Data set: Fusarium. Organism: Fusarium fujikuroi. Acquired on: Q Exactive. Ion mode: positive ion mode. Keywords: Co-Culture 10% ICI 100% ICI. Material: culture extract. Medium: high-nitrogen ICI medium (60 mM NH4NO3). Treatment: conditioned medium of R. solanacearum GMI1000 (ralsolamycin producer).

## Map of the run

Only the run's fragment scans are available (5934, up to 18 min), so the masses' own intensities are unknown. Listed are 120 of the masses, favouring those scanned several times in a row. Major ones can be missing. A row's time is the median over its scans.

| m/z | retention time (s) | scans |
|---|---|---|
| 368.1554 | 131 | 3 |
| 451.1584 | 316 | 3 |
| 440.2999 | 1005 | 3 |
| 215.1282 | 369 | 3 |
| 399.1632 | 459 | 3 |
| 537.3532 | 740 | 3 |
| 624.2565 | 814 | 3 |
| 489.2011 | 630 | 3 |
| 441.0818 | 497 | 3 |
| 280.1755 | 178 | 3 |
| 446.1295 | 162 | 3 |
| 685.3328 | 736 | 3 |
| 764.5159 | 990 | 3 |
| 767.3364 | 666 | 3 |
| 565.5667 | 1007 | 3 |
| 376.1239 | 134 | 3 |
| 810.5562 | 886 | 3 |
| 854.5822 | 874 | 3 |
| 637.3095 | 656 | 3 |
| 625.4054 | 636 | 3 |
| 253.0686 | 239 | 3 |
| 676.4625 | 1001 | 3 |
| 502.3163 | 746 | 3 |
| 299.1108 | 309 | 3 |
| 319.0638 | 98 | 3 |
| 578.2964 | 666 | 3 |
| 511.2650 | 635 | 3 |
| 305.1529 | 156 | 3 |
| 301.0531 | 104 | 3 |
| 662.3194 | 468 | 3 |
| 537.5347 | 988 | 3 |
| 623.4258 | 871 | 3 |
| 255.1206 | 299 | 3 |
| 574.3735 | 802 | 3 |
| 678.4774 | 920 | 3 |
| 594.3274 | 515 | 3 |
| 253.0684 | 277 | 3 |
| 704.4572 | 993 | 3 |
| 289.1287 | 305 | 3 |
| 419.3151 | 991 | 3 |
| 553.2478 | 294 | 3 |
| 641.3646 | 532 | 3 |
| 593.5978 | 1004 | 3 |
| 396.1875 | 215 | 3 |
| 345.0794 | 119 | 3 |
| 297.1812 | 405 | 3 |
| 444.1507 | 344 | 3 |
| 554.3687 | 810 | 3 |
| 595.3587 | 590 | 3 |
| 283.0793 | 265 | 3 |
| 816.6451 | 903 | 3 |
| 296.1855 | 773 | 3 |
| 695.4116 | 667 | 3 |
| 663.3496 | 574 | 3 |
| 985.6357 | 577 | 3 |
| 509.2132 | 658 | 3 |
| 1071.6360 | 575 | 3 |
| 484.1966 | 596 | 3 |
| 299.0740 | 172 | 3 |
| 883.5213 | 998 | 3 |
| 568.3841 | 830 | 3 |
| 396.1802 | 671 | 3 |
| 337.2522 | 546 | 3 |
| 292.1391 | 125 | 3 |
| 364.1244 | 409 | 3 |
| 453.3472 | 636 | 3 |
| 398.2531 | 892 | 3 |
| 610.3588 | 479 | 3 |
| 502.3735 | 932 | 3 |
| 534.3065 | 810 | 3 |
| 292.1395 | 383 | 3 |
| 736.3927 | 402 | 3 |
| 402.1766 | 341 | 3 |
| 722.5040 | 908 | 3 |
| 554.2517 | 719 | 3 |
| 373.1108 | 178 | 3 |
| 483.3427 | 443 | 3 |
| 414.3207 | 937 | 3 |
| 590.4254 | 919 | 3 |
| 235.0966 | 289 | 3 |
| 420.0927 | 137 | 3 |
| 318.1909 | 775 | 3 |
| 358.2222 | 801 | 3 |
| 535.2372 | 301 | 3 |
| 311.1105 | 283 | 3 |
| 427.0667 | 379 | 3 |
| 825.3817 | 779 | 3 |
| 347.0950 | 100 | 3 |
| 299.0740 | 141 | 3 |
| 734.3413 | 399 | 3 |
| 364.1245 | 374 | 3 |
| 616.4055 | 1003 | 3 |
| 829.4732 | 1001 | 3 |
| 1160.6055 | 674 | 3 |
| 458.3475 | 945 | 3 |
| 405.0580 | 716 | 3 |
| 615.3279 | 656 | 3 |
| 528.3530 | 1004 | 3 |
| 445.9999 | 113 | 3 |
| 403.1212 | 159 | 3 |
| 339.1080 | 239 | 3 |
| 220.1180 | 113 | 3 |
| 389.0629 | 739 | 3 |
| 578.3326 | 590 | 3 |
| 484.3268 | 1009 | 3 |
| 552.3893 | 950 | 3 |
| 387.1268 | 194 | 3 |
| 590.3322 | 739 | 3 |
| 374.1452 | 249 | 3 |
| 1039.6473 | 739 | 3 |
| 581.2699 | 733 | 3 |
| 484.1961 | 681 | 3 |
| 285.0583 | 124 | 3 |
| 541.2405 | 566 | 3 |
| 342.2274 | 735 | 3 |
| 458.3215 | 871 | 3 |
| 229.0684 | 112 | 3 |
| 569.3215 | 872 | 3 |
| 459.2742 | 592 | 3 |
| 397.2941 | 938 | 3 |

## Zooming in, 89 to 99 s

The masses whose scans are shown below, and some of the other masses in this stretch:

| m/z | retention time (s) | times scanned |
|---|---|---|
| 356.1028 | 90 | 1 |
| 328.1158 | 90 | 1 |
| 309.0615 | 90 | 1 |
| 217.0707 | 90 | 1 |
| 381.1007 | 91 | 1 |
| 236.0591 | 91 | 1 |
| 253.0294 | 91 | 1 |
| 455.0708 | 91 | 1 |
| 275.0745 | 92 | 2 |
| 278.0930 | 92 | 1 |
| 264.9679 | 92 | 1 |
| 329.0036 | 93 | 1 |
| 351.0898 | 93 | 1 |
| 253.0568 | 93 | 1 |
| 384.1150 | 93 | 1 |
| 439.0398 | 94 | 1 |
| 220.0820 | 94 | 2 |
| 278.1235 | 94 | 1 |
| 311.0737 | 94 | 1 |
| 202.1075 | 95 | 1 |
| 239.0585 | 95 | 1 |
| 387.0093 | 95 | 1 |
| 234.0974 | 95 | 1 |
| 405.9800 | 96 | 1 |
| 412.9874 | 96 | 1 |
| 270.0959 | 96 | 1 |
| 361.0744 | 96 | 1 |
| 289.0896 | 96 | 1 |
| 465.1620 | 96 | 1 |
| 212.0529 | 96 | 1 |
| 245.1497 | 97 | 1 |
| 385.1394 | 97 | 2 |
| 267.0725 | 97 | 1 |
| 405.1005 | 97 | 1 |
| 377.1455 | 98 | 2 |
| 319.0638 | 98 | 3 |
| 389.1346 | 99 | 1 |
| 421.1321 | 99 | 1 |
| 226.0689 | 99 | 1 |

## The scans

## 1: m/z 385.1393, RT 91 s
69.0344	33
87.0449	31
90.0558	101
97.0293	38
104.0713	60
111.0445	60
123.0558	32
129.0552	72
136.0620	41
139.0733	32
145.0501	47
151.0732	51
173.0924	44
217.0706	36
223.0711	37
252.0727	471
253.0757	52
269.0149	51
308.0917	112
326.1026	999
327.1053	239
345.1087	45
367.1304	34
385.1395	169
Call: C20H21N2O6+; most likely C20H20N2O6 as [M+H]+. No structure assigned. (p = 0.71).
Peak assignments:
- m/z 90.0558 C3H8NO2+
- m/z 104.0713 C4H10NO2+
- m/z 111.0445 C6H7O2+
- m/z 129.0552 C6H9O3+
- m/z 145.0501 C6H9O4+
- m/z 173.0924 C7H13N2O3+
- m/z 308.0917 C18H14NO4+
- m/z 326.1026 C18H16NO5+
- m/z 345.1087 C17H17N2O6+
- m/z 385.1395 precursor

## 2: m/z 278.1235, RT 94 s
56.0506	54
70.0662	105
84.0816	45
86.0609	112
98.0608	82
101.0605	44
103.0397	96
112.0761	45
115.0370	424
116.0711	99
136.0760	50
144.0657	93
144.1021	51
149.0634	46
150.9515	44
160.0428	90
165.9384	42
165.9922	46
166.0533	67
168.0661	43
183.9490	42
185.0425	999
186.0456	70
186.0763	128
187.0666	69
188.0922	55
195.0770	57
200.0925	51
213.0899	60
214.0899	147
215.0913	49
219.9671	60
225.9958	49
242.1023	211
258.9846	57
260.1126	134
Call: Mass differences fit 2 H2O to 242.1023. By mass alone: 144.1021 C7H14NO2+, 144.0657 C6H10NO3+, 116.0711 C5H10NO2+, 103.0397 C4H7O3+, 98.0608 C5H8NO+, 86.0609 C4H8NO+. Formula: undetermined. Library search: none.

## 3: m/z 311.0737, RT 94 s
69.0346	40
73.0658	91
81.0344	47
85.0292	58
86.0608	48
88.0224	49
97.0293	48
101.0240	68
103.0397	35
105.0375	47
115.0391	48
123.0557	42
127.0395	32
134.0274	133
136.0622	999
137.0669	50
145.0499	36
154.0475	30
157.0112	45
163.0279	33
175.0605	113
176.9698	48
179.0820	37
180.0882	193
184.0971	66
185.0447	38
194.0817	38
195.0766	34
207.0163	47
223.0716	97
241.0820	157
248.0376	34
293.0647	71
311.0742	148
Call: By mass alone: 136.0622 C5H6N5+, 101.0240 C4H5O3+, 85.0292 C4H5O2+. Formula: undetermined. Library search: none.

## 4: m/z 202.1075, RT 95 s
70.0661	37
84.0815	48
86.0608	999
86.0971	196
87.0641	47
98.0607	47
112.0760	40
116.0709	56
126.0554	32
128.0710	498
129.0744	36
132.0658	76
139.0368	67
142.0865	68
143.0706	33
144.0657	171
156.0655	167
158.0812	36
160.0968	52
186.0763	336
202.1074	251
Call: Ion formula C9H16NO4+; adduct and structure open. (p = 0.99).
Peak assignments:
- m/z 84.0815 C5H10N+
- m/z 86.0608 C4H8NO+
- m/z 86.0971 C5H12N+
- m/z 98.0607 C5H8NO+
- m/z 116.0709 C5H10NO2+
- m/z 128.0710 C6H10NO2+
- m/z 132.0658 C5H10NO3+
- m/z 142.0865 C7H12NO2+
- m/z 144.0657 C6H10NO3+
- m/z 156.0655 C7H10NO3+
- m/z 160.0968 C7H14NO3+
- m/z 186.0763 C8H12NO4+
- m/z 202.1074 precursor

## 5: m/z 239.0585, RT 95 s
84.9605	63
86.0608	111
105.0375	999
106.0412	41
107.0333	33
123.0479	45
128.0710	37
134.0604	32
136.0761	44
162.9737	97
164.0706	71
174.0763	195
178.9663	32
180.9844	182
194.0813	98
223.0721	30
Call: By mass alone: 86.0608 C4H8NO+. Ranked ion formulas (unconfirmed): C9H11N4O2S+, score 0.09. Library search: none.

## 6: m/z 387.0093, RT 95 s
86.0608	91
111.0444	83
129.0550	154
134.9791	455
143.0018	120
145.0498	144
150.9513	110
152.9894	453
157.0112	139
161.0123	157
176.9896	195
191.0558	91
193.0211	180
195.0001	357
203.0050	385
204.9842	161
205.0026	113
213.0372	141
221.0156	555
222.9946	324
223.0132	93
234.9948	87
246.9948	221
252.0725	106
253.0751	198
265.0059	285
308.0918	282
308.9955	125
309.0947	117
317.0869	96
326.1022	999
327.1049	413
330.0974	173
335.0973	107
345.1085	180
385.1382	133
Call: By mass alone: 129.0550 C6H9O3+, 111.0444 C6H7O2+, 86.0608 C4H8NO+. Formula: undetermined. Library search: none.

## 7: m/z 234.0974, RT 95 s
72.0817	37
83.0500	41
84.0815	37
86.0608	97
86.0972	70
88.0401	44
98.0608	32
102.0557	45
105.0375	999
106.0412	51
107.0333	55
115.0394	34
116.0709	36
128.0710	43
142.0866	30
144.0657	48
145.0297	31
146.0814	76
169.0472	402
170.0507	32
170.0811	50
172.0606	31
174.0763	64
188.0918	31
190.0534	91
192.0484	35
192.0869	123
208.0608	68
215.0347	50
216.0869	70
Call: Mass differences fit C2H2O to 192.0869. By mass alone: 146.0814 C6H12NO3+, 86.0972 C5H12N+, 86.0608 C4H8NO+. Formula: undetermined. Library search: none.

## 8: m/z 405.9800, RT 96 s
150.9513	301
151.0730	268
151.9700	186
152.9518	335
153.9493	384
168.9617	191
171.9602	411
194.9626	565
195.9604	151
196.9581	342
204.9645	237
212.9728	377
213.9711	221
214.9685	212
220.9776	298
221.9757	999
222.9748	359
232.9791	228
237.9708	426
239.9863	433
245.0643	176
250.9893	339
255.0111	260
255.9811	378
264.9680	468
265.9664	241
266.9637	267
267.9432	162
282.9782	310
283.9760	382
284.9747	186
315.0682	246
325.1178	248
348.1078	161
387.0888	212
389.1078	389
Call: Reads as inorganic or metal-containing ion. (p = 0.80)

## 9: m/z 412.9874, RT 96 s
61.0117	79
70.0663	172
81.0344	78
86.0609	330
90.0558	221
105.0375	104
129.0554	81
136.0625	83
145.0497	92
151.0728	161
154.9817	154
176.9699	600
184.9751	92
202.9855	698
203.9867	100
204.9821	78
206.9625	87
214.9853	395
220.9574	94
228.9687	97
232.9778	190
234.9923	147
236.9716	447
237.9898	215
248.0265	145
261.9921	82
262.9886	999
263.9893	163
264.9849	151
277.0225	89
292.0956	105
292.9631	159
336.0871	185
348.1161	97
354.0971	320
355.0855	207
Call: By mass alone: 129.0554 C6H9O3+, 90.0558 C3H8NO2+, 86.0609 C4H8NO+, 81.0344 C5H5O+. Formula: undetermined. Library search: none.

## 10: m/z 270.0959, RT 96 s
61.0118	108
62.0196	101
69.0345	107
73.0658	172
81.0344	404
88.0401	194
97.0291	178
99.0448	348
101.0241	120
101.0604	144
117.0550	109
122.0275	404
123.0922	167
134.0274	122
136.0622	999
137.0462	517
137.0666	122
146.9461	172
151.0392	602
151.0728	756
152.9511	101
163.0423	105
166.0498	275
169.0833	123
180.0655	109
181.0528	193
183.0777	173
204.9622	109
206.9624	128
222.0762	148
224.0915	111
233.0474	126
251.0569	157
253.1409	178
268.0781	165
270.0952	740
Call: Mass differences fit CH2O2 to 224.0915. By mass alone: 137.0462 C5H5N4O+, 136.0622 C5H6N5+, 123.0922 C7H11N2+, 117.0550 C5H9O3+, 101.0604 C5H9O2+, 101.0241 C4H5O3+, 99.0448 C5H7O2+, 97.0291 C5H5O2+, 88.0401 C3H6NO2+, 81.0344 C5H5O+. Formula: undetermined. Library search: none.

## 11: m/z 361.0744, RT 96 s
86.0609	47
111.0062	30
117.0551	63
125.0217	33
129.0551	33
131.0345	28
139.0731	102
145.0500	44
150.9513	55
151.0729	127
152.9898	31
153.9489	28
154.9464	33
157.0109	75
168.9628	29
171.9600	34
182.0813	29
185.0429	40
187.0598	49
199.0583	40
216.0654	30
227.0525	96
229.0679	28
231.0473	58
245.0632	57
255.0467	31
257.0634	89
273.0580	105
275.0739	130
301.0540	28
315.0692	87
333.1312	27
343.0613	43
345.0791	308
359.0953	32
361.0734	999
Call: Mass differences fit CH2O2 to 315.0692, C6H8O6 to 185.0429. By mass alone: 131.0345 C5H7O4+, 129.0551 C6H9O3+, 117.0551 C5H9O3+, 86.0609 C4H8NO+. Formula: undetermined. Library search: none.

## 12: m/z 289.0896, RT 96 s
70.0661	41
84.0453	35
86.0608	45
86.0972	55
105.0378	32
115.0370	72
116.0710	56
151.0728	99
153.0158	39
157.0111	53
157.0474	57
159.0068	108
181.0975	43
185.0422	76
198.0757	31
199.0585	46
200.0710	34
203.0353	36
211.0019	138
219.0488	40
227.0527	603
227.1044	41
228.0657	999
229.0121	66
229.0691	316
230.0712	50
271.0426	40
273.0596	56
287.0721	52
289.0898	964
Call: Ion formula probably C10H18NaO8+. A better scan would help confirm this.

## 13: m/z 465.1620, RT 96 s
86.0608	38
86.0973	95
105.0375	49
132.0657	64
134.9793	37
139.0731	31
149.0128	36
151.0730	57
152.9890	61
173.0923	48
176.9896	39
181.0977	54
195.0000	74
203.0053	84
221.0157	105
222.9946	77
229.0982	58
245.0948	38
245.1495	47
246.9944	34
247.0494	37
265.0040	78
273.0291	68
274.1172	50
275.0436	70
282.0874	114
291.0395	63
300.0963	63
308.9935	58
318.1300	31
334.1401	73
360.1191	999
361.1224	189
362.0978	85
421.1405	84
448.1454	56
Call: By mass alone: 132.0657 C5H10NO3+, 86.0973 C5H12N+. Formula: undetermined. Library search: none.

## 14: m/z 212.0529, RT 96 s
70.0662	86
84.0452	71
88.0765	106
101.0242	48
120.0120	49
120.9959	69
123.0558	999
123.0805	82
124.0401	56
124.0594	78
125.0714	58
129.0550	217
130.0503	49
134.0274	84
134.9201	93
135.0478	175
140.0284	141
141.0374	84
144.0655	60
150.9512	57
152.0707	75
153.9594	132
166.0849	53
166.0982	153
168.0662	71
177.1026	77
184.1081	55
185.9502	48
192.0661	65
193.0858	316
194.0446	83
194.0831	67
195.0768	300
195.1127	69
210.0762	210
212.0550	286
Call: Ion formula probably C7H11NNaO5+. The call may need more than this one scan. Some main peaks are unassigned, so the spectrum may be mixed.

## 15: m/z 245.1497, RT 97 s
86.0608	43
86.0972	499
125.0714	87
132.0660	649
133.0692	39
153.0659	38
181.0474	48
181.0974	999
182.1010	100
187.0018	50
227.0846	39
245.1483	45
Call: C11H21N2O4+; most likely C11H20N2O4 as [M+H]+. No structure assigned. (p = 0.98). Likely class: Carboxylic acids and derivatives.
Peak assignments:
- m/z 86.0608 C4H8NO+
- m/z 86.0972 C5H12N+
- m/z 125.0714 C6H9N2O+
- m/z 132.0660 C5H10NO3+
- m/z 181.0974 C9H13N2O2+
- m/z 245.1483 precursor
Chance of each structure for C11H20N2O4 [M+H]+:
- CC(C)CC(N)C(=O)N1CC(O)CC1C(=O)O, p=0.10
- isoleucyl-hydroxyproline, CCC(C)C(N)C(=O)N1CC(O)CC1C(=O)O, p=0.07
- other, p=0.83

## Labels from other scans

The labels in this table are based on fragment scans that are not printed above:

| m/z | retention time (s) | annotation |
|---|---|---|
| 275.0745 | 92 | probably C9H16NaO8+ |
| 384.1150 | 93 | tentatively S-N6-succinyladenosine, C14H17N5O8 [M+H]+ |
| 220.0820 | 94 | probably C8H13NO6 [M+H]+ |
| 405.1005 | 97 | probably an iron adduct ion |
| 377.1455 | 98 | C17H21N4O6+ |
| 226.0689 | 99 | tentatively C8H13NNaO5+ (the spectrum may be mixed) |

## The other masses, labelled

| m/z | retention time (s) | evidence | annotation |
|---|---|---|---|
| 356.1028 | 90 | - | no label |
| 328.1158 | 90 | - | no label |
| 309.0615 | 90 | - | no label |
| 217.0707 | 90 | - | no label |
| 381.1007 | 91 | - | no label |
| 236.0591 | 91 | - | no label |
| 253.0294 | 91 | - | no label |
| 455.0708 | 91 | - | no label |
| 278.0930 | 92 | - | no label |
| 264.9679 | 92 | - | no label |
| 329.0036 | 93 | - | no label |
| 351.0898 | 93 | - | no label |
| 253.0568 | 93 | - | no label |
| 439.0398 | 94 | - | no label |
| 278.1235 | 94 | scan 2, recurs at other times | no label (perhaps background, or a peak's tail) |
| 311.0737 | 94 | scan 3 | no label |
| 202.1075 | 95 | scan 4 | C9H16NO4+ |
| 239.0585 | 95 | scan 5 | no label |
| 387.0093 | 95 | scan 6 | no label |
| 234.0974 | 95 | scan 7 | no label |
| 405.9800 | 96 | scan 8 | probably an inorganic or metal-containing ion |
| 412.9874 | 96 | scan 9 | no label |
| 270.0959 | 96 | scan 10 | no label |
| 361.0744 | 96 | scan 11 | no label |
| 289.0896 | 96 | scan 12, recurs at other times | tentatively C10H18NaO8+ (perhaps background, or a peak's tail) |
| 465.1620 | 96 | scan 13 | no label |
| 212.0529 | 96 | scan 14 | tentatively C7H11NNaO5+ (the spectrum may be mixed) |
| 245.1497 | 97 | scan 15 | probably C11H20N2O4 [M+H]+ |
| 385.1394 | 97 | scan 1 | probably C20H20N2O6 [M+H]+ |
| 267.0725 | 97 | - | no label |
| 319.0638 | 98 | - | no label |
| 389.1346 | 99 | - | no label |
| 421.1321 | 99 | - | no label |